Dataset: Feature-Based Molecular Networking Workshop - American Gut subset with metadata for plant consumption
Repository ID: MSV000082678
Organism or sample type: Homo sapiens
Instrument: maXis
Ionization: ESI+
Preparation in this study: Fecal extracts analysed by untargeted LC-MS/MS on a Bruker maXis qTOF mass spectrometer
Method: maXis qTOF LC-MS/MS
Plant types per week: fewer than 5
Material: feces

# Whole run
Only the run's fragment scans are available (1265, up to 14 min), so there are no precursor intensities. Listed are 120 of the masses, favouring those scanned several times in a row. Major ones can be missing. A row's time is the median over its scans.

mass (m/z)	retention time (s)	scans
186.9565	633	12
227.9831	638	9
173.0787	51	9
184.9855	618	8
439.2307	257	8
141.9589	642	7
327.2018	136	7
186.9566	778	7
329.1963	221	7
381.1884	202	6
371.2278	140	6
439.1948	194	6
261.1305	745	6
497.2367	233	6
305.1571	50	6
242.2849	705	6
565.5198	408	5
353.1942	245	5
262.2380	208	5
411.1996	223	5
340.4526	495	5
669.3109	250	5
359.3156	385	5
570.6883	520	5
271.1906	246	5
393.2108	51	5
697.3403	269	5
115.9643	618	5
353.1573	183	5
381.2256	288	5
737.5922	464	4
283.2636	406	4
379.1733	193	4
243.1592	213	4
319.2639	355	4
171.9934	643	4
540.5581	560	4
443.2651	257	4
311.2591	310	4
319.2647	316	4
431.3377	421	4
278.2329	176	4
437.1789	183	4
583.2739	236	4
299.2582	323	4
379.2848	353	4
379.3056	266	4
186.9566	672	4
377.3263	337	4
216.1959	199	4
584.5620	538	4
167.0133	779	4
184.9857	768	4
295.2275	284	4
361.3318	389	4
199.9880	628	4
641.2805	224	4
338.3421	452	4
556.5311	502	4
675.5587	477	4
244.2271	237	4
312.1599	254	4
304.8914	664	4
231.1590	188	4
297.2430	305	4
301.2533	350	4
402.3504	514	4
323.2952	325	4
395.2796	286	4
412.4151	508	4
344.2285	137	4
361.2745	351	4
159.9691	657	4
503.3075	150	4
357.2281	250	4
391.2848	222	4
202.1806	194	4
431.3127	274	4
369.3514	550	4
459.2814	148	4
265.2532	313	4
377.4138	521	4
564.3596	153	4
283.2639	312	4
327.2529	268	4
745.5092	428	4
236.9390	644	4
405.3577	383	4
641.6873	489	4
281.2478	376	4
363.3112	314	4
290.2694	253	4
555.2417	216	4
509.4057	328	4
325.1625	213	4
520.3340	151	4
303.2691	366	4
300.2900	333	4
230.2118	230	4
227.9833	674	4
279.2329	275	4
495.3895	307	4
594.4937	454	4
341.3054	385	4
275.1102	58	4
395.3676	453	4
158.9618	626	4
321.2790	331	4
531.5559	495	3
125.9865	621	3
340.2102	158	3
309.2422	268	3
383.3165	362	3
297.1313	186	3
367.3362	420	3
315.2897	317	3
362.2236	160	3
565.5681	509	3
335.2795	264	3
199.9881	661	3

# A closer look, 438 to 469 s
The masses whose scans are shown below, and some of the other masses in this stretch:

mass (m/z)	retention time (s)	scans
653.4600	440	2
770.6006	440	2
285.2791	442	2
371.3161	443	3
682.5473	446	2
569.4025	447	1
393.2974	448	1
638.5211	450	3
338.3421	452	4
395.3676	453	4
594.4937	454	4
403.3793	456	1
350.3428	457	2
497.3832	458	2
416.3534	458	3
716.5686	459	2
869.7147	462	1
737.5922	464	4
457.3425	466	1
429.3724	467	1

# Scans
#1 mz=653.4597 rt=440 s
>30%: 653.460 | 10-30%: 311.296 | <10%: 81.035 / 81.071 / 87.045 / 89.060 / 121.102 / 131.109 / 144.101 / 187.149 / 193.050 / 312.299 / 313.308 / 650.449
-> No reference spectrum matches. No formula scored well. Low-mass fragments fit 121.102 C9H13+, 89.060 C4H9O2+, 87.045 C4H7O2+, 81.035 C5H5O+.

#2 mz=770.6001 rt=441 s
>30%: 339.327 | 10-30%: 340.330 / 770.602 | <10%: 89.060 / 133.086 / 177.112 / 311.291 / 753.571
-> Likely formula C40H80O12 ([M+NH4]+, ion C40H84NO12+). Confidence 0.82.
Chance of each structure for C40H80O12 [M+NH4]+: CCCCCCCCCCCCCCCCCCCC(=O)OCCOCCOCCOCCOCCOCCOCCOCCOCCOCCO (in silico): 0.14; CCCCCCCCC=CCCCCCCCCOCCOCCOCCOCCOCCOCCOCCOCCOCCOCCOCCO (in silico): 0.03; none of these: 0.83
Annotated peaks: m/z 89.060 C4H9O2+; m/z 133.086 C6H13O3+; m/z 177.112 C8H17O4+; m/z 339.327 C22H43O2+; m/z 753.571 C40H81O12+ loss of NH3; m/z 770.602 C40H84NO12+ precursor

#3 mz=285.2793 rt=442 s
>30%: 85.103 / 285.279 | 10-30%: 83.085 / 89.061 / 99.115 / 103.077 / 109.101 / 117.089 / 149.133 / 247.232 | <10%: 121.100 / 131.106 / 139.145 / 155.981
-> Best ion formula, uncertain: C18H37O2+. A better scan would help confirm this.

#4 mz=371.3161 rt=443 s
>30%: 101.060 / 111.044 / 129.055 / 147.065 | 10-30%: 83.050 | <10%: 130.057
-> [M+H]+ of C22H42O4. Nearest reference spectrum Di(2-ethylhexyl) adipate, CCCCC(CC)COC(=O)CCCCC(=O)OCC(CC)CCCC; the fit is partial, so an isomer is as likely. Class: Lipids and lipid-like molecules > Fatty Acyls.
Annotated peaks: m/z 83.050 C5H7O+; m/z 101.060 C5H9O2+; m/z 111.044 C6H7O2+; m/z 129.055 C6H9O3+; m/z 147.065 C6H11O4+

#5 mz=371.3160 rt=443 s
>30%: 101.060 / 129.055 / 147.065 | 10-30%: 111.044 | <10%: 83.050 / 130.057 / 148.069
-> C22H42O4, seen as [M+H]+. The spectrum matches Di(2-ethylhexyl) adipate, CCCCC(CC)COC(=O)CCCCC(=O)OCC(CC)CCCC (MSI level 2). Belongs to Lipids and lipid-like molecules > Fatty Acyls.
Annotated peaks: m/z 101.060 C5H9O2+; m/z 111.044 C6H7O2+; m/z 129.055 C6H9O3+; m/z 147.065 C6H11O4+

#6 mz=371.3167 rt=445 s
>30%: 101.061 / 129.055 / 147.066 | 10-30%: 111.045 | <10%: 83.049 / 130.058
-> Neutral formula C22H42O4 ([M+H]+); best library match Di(2-ethylhexyl) adipate, SMILES CCC(CCCC)COC(=O)CCCCC(=O)OCC(CC)CCCC. Belongs to Lipids and lipid-like molecules > Fatty Acyls.
Annotated peaks: m/z 101.061 C5H9O2+; m/z 111.045 C6H7O2+; m/z 129.055 C6H9O3+; m/z 147.066 C6H11O4+

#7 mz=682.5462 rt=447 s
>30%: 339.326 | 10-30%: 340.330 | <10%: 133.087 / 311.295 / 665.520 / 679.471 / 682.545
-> Likely formula C36H72O10 ([M+NH4]+, ion C36H76NO10+). Confidence 0.87.
Chance of each structure for C36H72O10 [M+NH4]+: CCCCCCCCCCCCCCCCCCCC(=O)OCCOCCOCCOCCOCCOCCOCCOCCO (in silico): 0.18; CCCCCCCCC=CCCCCCCCCOCCOCCOCCOCCOCCOCCOCCOCCOCCO: 0.05; none of these: 0.77
Annotated peaks: m/z 311.295 C20H39O2+; m/z 339.326 C22H43O2+; m/z 665.520 C36H73O10+ loss of NH3; m/z 682.545 C36H76NO10+ precursor

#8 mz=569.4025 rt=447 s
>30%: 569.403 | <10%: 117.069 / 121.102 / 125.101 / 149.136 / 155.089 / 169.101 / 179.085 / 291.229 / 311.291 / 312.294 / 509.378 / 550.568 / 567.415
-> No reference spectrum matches. No formula scored well. Low-mass fragments fit 121.102 C9H13+.

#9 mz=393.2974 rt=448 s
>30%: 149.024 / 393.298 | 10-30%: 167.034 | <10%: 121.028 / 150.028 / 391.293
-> Comes out with scan 5, and the two masses fit one molecule, C22H42O4, as [M+H]+ there and [M+Na]+ here. Without that clue: Best ion formula, uncertain: C24H41O4+. A better scan would help confirm this. Confidence 0.73.
Annotated peaks: m/z 121.028 C7H5O2+; m/z 149.024 C8H5O3+; m/z 167.034 C8H7O4+; m/z 393.298 C24H41O4+ precursor

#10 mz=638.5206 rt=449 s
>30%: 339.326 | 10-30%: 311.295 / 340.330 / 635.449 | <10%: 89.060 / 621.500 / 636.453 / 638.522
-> Likely formula C34H68O9 ([M+NH4]+, ion C34H72NO9+). Confidence 0.93.
Chance of each structure for C34H68O9 [M+NH4]+: CCCCCCCCCCCCCCCCCCCC(=O)OCCOCCOCCOCCOCCOCCOCCO (in silico): 0.18; CCCCCCCCC=CCCCCCCCCOCCOCCOCCOCCOCCOCCOCCOCCO: 0.07; none of these: 0.75
Annotated peaks: m/z 311.295 C20H39O2+; m/z 339.326 C22H43O2+; m/z 621.500 C34H69O9+ loss of NH3; m/z 638.522 C34H72NO9+ precursor

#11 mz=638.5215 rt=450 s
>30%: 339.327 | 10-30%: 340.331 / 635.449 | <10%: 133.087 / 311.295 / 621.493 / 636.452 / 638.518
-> Likely formula C34H68O9 ([M+NH4]+, ion C34H72NO9+). Confidence 0.94.
Chance of each structure for C34H68O9 [M+NH4]+: CCCCCCCCCCCCCCCCCCCC(=O)OCCOCCOCCOCCOCCOCCOCCO (in silico): 0.18; CCCCCCCCC=CCCCCCCCCOCCOCCOCCOCCOCCOCCOCCOCCO: 0.07; none of these: 0.75
Annotated peaks: m/z 311.295 C20H39O2+; m/z 339.327 C22H43O2+; m/z 621.493 C34H69O9+ loss of NH3; m/z 638.518 C34H72NO9+ precursor

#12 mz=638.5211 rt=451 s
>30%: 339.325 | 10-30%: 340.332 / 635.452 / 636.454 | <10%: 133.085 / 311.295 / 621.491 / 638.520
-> Likely formula C34H68O9 ([M+NH4]+, ion C34H72NO9+). Confidence 0.92.
Chance of each structure for C34H68O9 [M+NH4]+: CCCCCCCCCCCCCCCCCCCC(=O)OCCOCCOCCOCCOCCOCCOCCO (in silico): 0.18; CCCCCCCCC=CCCCCCCCCOCCOCCOCCOCCOCCOCCOCCOCCO: 0.07; none of these: 0.75
Annotated peaks: m/z 311.295 C20H39O2+; m/z 339.325 C22H43O2+; m/z 621.491 C34H69O9+ loss of NH3; m/z 638.520 C34H72NO9+ precursor

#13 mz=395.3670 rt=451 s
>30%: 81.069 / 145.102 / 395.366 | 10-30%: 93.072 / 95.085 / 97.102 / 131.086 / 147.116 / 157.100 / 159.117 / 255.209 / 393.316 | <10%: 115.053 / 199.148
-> Best ion formula, uncertain: C29H47+. A better scan would help confirm this. Confidence 0.80.
Annotated peaks: m/z 81.069 C6H9+; m/z 95.085 C7H11+; m/z 97.102 C7H13+; m/z 131.086 C10H11+; m/z 145.102 C11H13+; m/z 147.116 C11H15+; m/z 159.117 C12H15+; m/z 199.148 C15H19+; m/z 395.366 C29H47+ precursor

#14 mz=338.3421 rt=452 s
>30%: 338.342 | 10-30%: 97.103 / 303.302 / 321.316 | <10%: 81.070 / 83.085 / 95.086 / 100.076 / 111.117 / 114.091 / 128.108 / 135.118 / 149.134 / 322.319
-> FA 22:1 amide, C22H43NO, [M+H]+ (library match). Belongs to fatty acid amide.
Annotated peaks: m/z 81.070 C6H9+; m/z 83.085 C6H11+; m/z 95.086 C7H11+; m/z 97.103 C7H13+; m/z 100.076 C5H10NO+; m/z 111.117 C8H15+; m/z 114.091 C6H12NO+; m/z 128.108 C7H14NO+; m/z 135.118 C10H15+; m/z 321.316 C22H41O+ loss of NH3; m/z 338.342 C22H44NO+ precursor

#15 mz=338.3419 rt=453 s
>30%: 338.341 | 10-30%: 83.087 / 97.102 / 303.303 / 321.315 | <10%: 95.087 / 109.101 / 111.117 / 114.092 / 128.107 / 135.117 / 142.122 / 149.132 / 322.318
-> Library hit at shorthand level: FA 22:1 amide | C22H43NO | [M+H]+. Compound class: fatty acid amide.
Annotated peaks: m/z 83.087 C6H11+; m/z 95.087 C7H11+; m/z 97.102 C7H13+; m/z 109.101 C8H13+; m/z 111.117 C8H15+; m/z 114.092 C6H12NO+; m/z 128.107 C7H14NO+; m/z 135.117 C10H15+; m/z 142.122 C8H16NO+; m/z 149.132 C11H17+; m/z 303.303 C22H39+ loss of H2O + NH3; m/z 321.315 C22H41O+ loss of NH3; m/z 338.341 C22H44NO+ precursor

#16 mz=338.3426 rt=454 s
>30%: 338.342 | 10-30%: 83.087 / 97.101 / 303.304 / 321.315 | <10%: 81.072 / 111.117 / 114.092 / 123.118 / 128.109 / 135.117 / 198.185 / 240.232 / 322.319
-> [M+H]+ of FA 22:1 amide, C22H43NO; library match, given at the level the spectrum supports. (fatty acid amide).
Annotated peaks: m/z 83.087 C6H11+; m/z 97.101 C7H13+; m/z 111.117 C8H15+; m/z 114.092 C6H12NO+; m/z 123.118 C9H15+; m/z 135.117 C10H15+; m/z 198.185 C12H24NO+; m/z 240.232 C15H30NO+ loss of C7H14; m/z 303.304 C22H39+ loss of H2O + NH3; m/z 321.315 C22H41O+ loss of NH3; m/z 338.342 C22H44NO+ precursor

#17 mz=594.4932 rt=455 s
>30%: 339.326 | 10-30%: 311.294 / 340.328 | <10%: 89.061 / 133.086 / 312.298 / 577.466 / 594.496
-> Likely formula C32H64O8 ([M+NH4]+, ion C32H68NO8+). Some main peaks are unassigned, so the spectrum may be mixed.

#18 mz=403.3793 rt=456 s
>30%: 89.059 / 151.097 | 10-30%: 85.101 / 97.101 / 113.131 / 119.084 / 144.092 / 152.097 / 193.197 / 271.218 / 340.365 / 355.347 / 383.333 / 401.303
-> Likely formula C24H50O4 ([M+H]+, ion C24H51O4+). Confidence 0.84. Class: Organooxygen compounds.
Chance of each structure for C24H50O4 [M+H]+: 2-[2-(2-octadecoxyethoxy)ethoxy]ethanol, CCCCCCCCCCCCCCCCCCOCCOCCOCCO: 0.38; none of these: 0.62
Annotated peaks: m/z 85.101 C6H13+; m/z 97.101 C7H13+; m/z 151.097 C6H15O4+; m/z 193.197 C14H25+

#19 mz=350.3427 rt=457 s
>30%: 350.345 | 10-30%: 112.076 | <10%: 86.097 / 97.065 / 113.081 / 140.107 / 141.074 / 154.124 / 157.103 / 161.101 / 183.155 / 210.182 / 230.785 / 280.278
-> Likely formula C23H43NO ([M+H]+, ion C23H44NO+). Confidence 0.71.
Annotated peaks: m/z 86.097 C5H12N+; m/z 97.065 C6H9O+; m/z 112.076 C6H10NO+; m/z 140.107 C8H14NO+; m/z 154.124 C9H16NO+; m/z 350.345 C23H44NO+ precursor

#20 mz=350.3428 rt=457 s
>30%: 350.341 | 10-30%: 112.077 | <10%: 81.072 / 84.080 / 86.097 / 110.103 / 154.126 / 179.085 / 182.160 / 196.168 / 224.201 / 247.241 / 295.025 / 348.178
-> Tentatively the lipid FA 18:1 amide of piperidine (C23H43NO, [M+H]+).

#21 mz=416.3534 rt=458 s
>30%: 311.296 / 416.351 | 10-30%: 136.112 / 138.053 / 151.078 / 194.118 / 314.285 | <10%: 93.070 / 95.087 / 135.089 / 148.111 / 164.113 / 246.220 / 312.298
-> Best ion formula, uncertain: C27H46NO2+.

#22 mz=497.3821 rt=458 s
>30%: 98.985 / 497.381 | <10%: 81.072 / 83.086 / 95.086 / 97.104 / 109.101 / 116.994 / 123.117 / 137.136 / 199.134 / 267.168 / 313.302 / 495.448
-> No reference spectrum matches. No formula scored well. Low-mass fragments fit 109.101 C8H13+, 95.086 C7H11+, 83.086 C6H11+.

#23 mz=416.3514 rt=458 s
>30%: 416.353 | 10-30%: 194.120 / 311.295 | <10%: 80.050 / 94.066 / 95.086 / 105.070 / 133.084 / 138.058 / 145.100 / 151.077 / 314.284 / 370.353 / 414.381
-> Best ion formula, uncertain: C27H46NO2+. A better scan would help confirm this.

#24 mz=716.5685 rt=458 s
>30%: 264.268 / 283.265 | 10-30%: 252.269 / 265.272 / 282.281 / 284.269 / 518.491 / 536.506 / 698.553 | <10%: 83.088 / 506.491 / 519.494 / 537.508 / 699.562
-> Level 3: C40H77NO9 | [M+H]+ | HexCer 34:1;O3 or isomer. Compound class: hexosylceramide.
Annotated peaks: m/z 252.269 C17H34N+; m/z 264.268 C18H34N+; m/z 282.281 C18H36NO+; m/z 506.491 C33H64NO2+; m/z 518.491 C34H64NO2+; m/z 536.506 C34H66NO3+

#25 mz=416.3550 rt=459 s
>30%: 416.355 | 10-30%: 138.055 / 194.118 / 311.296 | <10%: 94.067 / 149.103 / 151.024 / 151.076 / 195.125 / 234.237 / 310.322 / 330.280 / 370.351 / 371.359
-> Best ion formula, uncertain: C27H46NO2+. A better scan would help confirm this. Confidence 0.84.
Chance of each structure for C27H45NO2 [M+H]+: Tomatidine, CC1CCC2(NC1)OC1CC3C4CCC5CC(O)CCC5(C)C4CCC3(C)C1C2C: 0.15; none of these: 0.85
Annotated peaks: m/z 138.055 C7H8NO2+; m/z 151.076 C9H11O2+; m/z 194.118 C11H16NO2+; m/z 195.125 C11H17NO2+•; m/z 311.296 C20H39O2+; m/z 330.280 C22H36NO+ loss of C5H10O; m/z 416.355 C27H46NO2+ precursor

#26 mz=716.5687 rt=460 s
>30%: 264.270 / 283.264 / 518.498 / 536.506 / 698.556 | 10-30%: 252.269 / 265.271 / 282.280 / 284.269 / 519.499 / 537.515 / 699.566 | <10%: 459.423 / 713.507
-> Likely formula C40H77NO9 ([M+H]+, ion C40H78NO9+). Confidence 0.94. Class: Sphingolipids.
Annotated peaks: m/z 252.269 C17H34N+; m/z 264.270 C18H34N+; m/z 282.280 C18H36NO+; m/z 283.264 C18H35O2+; m/z 518.498 C34H64NO2+; m/z 536.506 C34H66NO3+; m/z 698.556 C40H76NO8+ loss of H2O

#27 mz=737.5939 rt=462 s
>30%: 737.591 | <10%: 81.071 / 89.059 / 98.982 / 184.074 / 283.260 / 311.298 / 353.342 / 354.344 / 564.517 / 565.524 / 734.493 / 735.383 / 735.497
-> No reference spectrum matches. No formula scored well. Low-mass fragments fit 89.059 C4H9O2+, 81.071 C6H9+. Commonly read as 89.059 (polyethylene glycol unit), though other structures fit.

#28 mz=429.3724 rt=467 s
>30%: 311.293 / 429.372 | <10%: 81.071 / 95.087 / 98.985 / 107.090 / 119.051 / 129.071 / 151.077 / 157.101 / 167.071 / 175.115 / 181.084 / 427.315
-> Ion formula C29H49O2+; adduct and structure open.

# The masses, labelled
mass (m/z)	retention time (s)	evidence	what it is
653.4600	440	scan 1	no label
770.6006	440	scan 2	probably C40H80O12 [M+NH4]+
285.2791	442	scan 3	tentatively C18H37O2+
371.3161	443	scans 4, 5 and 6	putatively Di(2-ethylhexyl) adipate, C22H42O4 [M+H]+, usually a lab contaminant
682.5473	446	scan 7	probably C36H72O10 [M+NH4]+
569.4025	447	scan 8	no label
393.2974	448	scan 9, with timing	tentatively C24H41O4+, though it may just be [M+Na]+ of the molecule that gives 371.3161 (putatively Di(2-ethylhexyl) adipate), usually a lab contaminant
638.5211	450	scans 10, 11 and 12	probably C34H68O9 [M+NH4]+
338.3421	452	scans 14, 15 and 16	putatively FA 22:1 amide, C22H43NO [M+H]+, usually a lab contaminant
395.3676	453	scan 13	tentatively C29H47+
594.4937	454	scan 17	probably C32H64O8 [M+NH4]+ (the spectrum may be mixed)
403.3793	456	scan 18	probably C24H50O4 [M+H]+
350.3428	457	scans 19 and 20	tentatively FA 18:1 amide of piperidine, C23H43NO [M+H]+
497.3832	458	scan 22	no label
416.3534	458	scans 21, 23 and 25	tentatively C27H46NO2+
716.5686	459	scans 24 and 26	tentatively HexCer 34:1;O3 or an isomer, C40H77NO9 [M+H]+
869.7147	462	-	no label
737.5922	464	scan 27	no label
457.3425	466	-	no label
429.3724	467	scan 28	probably C29H49O2+